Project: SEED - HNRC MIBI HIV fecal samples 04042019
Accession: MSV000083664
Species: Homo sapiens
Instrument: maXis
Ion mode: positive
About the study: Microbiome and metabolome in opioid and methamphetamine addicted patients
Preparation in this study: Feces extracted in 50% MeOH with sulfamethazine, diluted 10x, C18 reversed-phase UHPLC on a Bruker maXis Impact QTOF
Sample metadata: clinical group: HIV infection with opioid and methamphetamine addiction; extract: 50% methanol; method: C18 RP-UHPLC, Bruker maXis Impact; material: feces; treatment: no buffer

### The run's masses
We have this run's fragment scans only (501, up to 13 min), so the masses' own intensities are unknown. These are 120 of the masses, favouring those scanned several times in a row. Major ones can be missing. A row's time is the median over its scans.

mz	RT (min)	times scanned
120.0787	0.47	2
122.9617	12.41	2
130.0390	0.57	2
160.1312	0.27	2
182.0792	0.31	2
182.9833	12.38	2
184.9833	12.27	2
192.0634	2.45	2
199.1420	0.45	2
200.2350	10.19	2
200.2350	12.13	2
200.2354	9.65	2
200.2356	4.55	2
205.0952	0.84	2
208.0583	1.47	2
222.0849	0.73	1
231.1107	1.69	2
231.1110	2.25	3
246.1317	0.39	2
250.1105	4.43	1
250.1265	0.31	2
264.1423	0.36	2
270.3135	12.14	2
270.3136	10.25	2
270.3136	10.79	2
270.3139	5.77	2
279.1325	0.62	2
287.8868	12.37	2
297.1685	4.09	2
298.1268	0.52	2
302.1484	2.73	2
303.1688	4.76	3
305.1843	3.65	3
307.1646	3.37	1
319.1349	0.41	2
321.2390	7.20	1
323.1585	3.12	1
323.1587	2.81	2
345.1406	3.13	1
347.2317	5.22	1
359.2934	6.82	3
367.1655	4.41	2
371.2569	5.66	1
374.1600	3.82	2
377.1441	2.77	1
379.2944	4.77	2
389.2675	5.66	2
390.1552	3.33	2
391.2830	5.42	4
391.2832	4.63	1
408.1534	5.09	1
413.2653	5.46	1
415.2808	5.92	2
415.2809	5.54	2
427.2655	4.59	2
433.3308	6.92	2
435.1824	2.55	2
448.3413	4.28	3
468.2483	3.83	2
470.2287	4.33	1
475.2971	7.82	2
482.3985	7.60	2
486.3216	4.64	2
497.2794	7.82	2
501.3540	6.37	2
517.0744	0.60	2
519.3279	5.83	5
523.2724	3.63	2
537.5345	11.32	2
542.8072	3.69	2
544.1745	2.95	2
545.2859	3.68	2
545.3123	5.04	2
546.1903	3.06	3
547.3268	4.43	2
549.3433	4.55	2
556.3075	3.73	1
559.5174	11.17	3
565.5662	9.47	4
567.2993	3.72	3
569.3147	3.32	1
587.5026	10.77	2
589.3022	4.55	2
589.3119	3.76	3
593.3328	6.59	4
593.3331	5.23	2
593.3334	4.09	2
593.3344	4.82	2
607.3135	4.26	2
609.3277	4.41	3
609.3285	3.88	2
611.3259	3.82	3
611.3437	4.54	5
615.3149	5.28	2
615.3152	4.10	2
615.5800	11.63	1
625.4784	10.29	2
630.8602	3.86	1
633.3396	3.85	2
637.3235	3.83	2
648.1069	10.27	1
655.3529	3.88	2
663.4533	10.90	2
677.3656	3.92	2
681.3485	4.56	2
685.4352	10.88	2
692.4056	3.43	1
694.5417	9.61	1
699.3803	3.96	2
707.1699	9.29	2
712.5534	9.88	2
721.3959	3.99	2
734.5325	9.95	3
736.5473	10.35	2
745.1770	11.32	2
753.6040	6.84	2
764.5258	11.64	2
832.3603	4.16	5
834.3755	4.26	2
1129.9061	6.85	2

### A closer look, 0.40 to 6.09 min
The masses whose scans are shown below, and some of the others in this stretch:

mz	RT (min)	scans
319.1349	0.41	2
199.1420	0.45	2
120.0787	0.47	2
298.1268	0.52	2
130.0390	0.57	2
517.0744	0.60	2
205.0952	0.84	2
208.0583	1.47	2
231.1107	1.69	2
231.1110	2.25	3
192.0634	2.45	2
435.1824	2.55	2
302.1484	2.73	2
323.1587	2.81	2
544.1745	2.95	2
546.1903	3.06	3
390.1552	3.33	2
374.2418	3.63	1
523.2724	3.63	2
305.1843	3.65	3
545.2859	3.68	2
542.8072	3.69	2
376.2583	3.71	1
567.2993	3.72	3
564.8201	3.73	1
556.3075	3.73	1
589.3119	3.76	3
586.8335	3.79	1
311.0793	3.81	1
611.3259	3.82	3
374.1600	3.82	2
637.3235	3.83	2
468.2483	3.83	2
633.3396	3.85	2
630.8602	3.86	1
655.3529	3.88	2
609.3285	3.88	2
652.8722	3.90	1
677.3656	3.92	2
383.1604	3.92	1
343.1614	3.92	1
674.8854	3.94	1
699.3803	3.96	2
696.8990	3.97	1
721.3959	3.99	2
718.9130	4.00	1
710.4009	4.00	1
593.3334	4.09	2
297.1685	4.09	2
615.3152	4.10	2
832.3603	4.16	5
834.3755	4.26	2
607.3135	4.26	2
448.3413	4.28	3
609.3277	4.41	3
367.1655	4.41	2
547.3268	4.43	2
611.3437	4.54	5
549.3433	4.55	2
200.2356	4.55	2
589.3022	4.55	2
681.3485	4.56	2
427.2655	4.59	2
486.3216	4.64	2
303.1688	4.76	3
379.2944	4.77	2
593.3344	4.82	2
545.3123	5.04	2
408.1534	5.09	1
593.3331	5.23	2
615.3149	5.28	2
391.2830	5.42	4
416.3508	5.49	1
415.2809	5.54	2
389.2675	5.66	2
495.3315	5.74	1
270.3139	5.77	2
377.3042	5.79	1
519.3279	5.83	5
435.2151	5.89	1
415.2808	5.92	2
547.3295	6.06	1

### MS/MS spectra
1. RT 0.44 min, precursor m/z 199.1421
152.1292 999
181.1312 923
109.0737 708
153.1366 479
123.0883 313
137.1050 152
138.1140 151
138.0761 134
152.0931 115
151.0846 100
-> Ion C10H19N2O2+, likely [M+H]+ of C10H18N2O2; structure open. (p = 0.81) Class: Azoles.

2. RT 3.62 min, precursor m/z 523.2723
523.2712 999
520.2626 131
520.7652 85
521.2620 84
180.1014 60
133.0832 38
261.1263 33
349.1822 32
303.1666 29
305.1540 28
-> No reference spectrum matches. No formula scored well.

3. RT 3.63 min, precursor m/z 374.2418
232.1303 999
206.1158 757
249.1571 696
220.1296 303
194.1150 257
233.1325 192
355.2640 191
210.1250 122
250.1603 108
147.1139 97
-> Ion C21H32N3O3+, likely [M+H]+ of C21H31N3O3; structure open. (p = 0.82)

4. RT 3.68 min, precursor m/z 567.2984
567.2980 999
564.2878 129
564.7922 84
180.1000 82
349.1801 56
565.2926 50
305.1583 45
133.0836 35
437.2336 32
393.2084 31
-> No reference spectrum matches. No formula scored well.

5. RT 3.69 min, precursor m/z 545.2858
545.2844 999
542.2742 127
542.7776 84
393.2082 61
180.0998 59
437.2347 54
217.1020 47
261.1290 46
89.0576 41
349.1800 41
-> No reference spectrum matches. No formula scored well.

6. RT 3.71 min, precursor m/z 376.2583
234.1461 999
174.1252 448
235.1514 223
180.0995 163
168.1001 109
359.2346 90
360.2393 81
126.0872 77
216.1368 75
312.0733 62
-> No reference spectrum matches. Tentative formulas, best first: C21H34N3O3+, score 0.91. Top candidate: [M+H]+ of C21H33N3O3. If C21H34N3O3+: assigned ions: 234.1461 C14H20NO2+, 174.1252 C12H16N+.

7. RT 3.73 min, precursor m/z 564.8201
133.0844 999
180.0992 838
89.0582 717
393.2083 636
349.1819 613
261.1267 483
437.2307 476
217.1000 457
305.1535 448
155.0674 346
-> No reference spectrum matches. No formula scored well. Low-mass fragments fit 89.0582 C4H9O2+. Possible markers: 89.0582 (polyethylene glycol unit).

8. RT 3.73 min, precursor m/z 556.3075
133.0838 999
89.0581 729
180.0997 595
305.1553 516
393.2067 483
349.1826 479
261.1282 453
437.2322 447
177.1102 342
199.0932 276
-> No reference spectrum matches. No formula scored well. Low-mass fragments fit 89.0581 C4H9O2+. Possible markers: 89.0581 (polyethylene glycol unit).

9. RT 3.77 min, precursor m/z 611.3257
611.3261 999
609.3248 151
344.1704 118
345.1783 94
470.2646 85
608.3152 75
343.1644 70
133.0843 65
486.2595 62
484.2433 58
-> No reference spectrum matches. No formula scored well.

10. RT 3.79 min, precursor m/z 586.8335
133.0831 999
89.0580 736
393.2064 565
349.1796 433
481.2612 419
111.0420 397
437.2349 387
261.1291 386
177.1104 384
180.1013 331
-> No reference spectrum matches. No formula scored well. Low-mass fragments fit 89.0580 C4H9O2+. Possible markers: 89.0580 (polyethylene glycol unit).

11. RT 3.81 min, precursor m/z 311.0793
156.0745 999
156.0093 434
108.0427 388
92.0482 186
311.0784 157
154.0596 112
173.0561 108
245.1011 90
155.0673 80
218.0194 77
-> Likely Sulfadimethoxine, COc1cc(NS(=O)(=O)c2ccc(N)cc2)nc(OC)n1 (C12H14N4O4S, [M+H]+). (p = 0.79). Class: Benzene and substituted derivatives.
Ranked candidates for C12H14N4O4S [M+H]+: 79% Sulfadimethoxine, COc1cc(NS(=O)(=O)c2ccc(N)cc2)nc(OC)n1; 9% sulphamoprine, COc1cc(OC)nc(NS(=O)(=O)c2ccc(N)cc2)n1; 5% Sulfadoxine, COc1ncnc(NS(=O)(=O)c2ccc(N)cc2)c1OC; 7% none of these

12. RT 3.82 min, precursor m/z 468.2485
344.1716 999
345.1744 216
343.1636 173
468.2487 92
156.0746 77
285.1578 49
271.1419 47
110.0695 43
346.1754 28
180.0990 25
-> Best ion formula, uncertain: C26H34N3O5+. A better scan would help confirm this. (p = 0.75)

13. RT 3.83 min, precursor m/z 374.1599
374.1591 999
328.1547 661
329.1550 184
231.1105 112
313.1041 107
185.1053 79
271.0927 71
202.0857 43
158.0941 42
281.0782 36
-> Best ion formula, uncertain: C20H25N2O3S+. The selected precursor is its M+1 isotope peak.

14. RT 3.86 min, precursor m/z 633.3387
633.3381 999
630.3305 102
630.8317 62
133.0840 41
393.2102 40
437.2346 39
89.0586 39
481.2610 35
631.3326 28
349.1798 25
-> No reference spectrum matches. No formula scored well. Low-mass fragments fit 89.0586 C4H9O2+. Possible markers: 89.0586 (polyethylene glycol unit).

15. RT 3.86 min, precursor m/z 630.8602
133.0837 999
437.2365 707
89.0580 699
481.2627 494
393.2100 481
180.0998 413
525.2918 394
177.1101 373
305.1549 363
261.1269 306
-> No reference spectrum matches. No formula scored well. Low-mass fragments fit 89.0580 C4H9O2+. Possible markers: 89.0580 (polyethylene glycol unit).

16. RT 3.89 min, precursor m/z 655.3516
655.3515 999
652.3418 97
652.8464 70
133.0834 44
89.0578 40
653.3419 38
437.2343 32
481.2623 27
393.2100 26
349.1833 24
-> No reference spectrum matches. No formula scored well. Low-mass fragments fit 89.0578 C4H9O2+. Possible markers: 89.0578 (polyethylene glycol unit).

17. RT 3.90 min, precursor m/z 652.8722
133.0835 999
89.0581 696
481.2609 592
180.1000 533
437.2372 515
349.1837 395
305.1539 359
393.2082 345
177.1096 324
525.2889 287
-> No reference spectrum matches. No formula scored well. Low-mass fragments fit 89.0581 C4H9O2+. Possible markers: 89.0581 (polyethylene glycol unit).

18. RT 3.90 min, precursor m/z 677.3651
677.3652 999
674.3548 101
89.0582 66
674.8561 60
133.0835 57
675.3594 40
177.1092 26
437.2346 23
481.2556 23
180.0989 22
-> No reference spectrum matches. No formula scored well. Low-mass fragments fit 89.0582 C4H9O2+. Possible markers: 89.0582 (polyethylene glycol unit).

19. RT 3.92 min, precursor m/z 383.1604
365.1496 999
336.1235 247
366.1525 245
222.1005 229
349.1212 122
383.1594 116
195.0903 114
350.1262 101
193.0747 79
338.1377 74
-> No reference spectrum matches. Tentative formulas, best first: C18H27N2O5S+, score 0.14; C21H24ClN4O+, score 0.09.

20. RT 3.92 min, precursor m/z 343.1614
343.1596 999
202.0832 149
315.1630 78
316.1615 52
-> Best ion formula, uncertain: C17H24N2NaO4+. (p = 0.55)

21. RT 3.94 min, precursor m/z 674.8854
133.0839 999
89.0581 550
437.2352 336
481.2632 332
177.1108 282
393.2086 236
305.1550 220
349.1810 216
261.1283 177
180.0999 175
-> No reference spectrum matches. No formula scored well. Low-mass fragments fit 89.0581 C4H9O2+. Possible markers: 89.0581 (polyethylene glycol unit).

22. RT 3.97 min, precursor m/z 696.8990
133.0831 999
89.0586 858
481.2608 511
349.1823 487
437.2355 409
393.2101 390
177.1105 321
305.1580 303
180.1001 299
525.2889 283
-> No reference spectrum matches. No formula scored well. Low-mass fragments fit 89.0586 C4H9O2+. Possible markers: 89.0586 (polyethylene glycol unit).

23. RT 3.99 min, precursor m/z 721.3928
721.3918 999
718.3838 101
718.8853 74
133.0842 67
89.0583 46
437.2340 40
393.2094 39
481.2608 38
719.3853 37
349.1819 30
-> Best ion formula, uncertain: C43H53N4O6+. A better scan would help confirm this. (p = 0.73)

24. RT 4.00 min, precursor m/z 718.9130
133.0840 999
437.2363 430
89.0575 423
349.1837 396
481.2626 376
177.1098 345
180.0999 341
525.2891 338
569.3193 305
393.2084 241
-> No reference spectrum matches. No formula scored well.

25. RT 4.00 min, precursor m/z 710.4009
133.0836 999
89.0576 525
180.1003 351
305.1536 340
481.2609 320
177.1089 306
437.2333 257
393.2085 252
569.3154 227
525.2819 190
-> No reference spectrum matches. No formula scored well.

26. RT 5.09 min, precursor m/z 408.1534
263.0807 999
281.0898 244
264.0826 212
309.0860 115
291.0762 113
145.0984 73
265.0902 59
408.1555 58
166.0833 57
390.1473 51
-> Ion C22H22N3O5+, likely [M+H]+ of C22H21N3O5; structure open.

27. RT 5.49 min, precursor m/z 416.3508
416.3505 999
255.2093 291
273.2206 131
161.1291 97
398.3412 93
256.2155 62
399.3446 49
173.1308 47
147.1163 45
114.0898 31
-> Composition C27H46NO2+; not identified further. A better scan would help confirm this.

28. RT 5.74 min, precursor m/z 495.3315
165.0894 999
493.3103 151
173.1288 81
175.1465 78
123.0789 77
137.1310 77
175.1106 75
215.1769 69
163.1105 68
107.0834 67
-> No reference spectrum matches. No formula scored well. Low-mass fragments fit 163.1105 C11H15O+, 137.1310 C10H17+, 107.0834 C8H11+.

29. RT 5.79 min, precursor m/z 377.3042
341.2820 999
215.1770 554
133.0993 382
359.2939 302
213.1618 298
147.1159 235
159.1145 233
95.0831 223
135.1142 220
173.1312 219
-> Assigned product ions: 341.2820 C24H37O+, 215.1770 C16H23+. Composition C24H41O3+; not identified further. (p = 1.00). Class: Steroids and steroid derivatives.
Ranked candidates for C24H40O3 [M+H]+: 15% CC(CCCO)C1CCC2=C3CCC4CC(O)CCC4(C)C3CC(O)C21C; 85% none of these

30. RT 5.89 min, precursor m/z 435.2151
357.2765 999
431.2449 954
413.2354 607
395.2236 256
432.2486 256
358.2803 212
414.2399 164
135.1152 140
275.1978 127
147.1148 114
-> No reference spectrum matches. No formula scored well. Low-mass fragments fit 147.1148 C11H15+, 135.1152 C10H15+.

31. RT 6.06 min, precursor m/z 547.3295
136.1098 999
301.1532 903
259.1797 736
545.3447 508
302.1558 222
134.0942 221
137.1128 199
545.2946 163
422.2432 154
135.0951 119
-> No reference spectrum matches. No formula scored well. Low-mass fragments fit 136.1098 C9H14N+, 134.0942 C9H12N+.

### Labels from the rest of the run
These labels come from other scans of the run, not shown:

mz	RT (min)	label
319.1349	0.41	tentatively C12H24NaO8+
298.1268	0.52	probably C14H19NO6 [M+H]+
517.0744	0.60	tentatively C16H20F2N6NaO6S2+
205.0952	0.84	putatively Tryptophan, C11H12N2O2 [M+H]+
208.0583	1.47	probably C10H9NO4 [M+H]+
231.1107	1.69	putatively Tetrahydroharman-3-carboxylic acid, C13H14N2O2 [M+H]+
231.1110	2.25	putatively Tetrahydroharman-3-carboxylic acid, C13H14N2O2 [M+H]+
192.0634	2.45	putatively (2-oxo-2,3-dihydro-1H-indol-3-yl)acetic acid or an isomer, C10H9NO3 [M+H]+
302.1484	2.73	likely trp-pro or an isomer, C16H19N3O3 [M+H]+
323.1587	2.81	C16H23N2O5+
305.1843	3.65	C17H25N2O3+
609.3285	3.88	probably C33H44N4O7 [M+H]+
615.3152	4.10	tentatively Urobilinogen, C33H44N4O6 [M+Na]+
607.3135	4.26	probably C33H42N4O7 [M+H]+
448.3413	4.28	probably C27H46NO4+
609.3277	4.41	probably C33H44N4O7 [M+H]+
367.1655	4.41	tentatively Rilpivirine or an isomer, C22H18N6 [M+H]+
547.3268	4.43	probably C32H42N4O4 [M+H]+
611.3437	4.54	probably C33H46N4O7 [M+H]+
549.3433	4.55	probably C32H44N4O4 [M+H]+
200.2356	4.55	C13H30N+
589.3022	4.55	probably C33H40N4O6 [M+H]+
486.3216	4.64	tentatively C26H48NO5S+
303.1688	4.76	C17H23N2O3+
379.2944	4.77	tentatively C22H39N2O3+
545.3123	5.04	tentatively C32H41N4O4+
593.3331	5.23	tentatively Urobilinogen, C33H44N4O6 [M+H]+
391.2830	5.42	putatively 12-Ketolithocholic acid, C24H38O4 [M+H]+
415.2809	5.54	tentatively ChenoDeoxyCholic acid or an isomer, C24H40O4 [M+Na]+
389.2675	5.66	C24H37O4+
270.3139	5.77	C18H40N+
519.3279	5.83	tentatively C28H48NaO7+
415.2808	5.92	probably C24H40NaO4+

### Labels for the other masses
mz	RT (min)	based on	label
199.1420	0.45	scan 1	probably C10H18N2O2 [M+H]+
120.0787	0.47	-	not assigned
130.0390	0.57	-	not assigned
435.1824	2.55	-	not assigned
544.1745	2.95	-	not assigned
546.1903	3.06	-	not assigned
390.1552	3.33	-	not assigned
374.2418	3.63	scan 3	probably C21H31N3O3 [M+H]+
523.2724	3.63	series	probably an ethoxylated polymer, in a series 44.026 Da apart in neutral mass
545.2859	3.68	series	probably an ethoxylated polymer, in a series 44.026 Da apart in neutral mass
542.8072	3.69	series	probably an ethoxylated polymer, in a series 44.026 Da apart in neutral mass
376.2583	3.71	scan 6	not assigned
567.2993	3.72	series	probably an ethoxylated polymer, in a series 44.026 Da apart in neutral mass
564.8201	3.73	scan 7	not assigned
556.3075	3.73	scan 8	not assigned
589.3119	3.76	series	probably an ethoxylated polymer, in a series 44.026 Da apart in neutral mass
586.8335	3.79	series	probably an ethoxylated polymer, in a series 44.026 Da apart in neutral mass
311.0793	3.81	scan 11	likely Sulfadimethoxine, C12H14N4O4S [M+H]+, often an added standard
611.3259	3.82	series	probably an ethoxylated polymer, in a series 44.026 Da apart in neutral mass
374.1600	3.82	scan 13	perhaps an isotope peak of C20H25N2O3S+
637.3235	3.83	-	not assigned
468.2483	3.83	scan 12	tentatively C26H34N3O5+
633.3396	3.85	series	probably an ethoxylated polymer, in a series 44.026 Da apart in neutral mass
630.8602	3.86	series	probably an ethoxylated polymer, in a series 44.026 Da apart in neutral mass
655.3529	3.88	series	probably an ethoxylated polymer, in a series 44.026 Da apart in neutral mass
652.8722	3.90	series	probably an ethoxylated polymer, in a series 44.026 Da apart in neutral mass
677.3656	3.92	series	probably an ethoxylated polymer, in a series 44.026 Da apart in neutral mass
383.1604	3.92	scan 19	not assigned
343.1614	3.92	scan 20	tentatively C17H24N2NaO4+
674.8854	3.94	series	probably an ethoxylated polymer, in a series 44.026 Da apart in neutral mass
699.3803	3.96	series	probably an ethoxylated polymer, in a series 44.026 Da apart in neutral mass
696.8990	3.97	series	probably an ethoxylated polymer, in a series 44.026 Da apart in neutral mass
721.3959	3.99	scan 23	tentatively C43H53N4O6+
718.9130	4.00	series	probably an ethoxylated polymer, in a series 44.026 Da apart in neutral mass
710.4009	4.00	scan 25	not assigned
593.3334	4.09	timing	probably [M+H]+ of the molecule that gives 615.3152 (tentatively Urobilinogen)
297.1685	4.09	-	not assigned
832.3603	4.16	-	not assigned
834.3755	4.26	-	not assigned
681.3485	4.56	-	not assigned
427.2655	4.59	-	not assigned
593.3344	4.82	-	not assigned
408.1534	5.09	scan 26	probably C22H21N3O5 [M+H]+
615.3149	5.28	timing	probably [M+Na]+ of the molecule that gives 593.3331 (tentatively Urobilinogen)
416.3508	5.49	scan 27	probably C27H46NO2+
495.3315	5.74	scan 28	not assigned
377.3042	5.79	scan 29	C24H41O3+
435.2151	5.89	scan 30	not assigned
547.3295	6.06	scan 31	not assigned

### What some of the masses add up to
- At 4.10 min, 2 masses probably come from one molecule, tentatively Urobilinogen (C33H44N4O6): 615.3152 [M+Na]+ and 593.3334 [M+H]+.
- At 5.23 min, 2 masses probably come from one molecule, tentatively Urobilinogen (C33H44N4O6): 593.3331 [M+H]+ and 615.3149 [M+Na]+.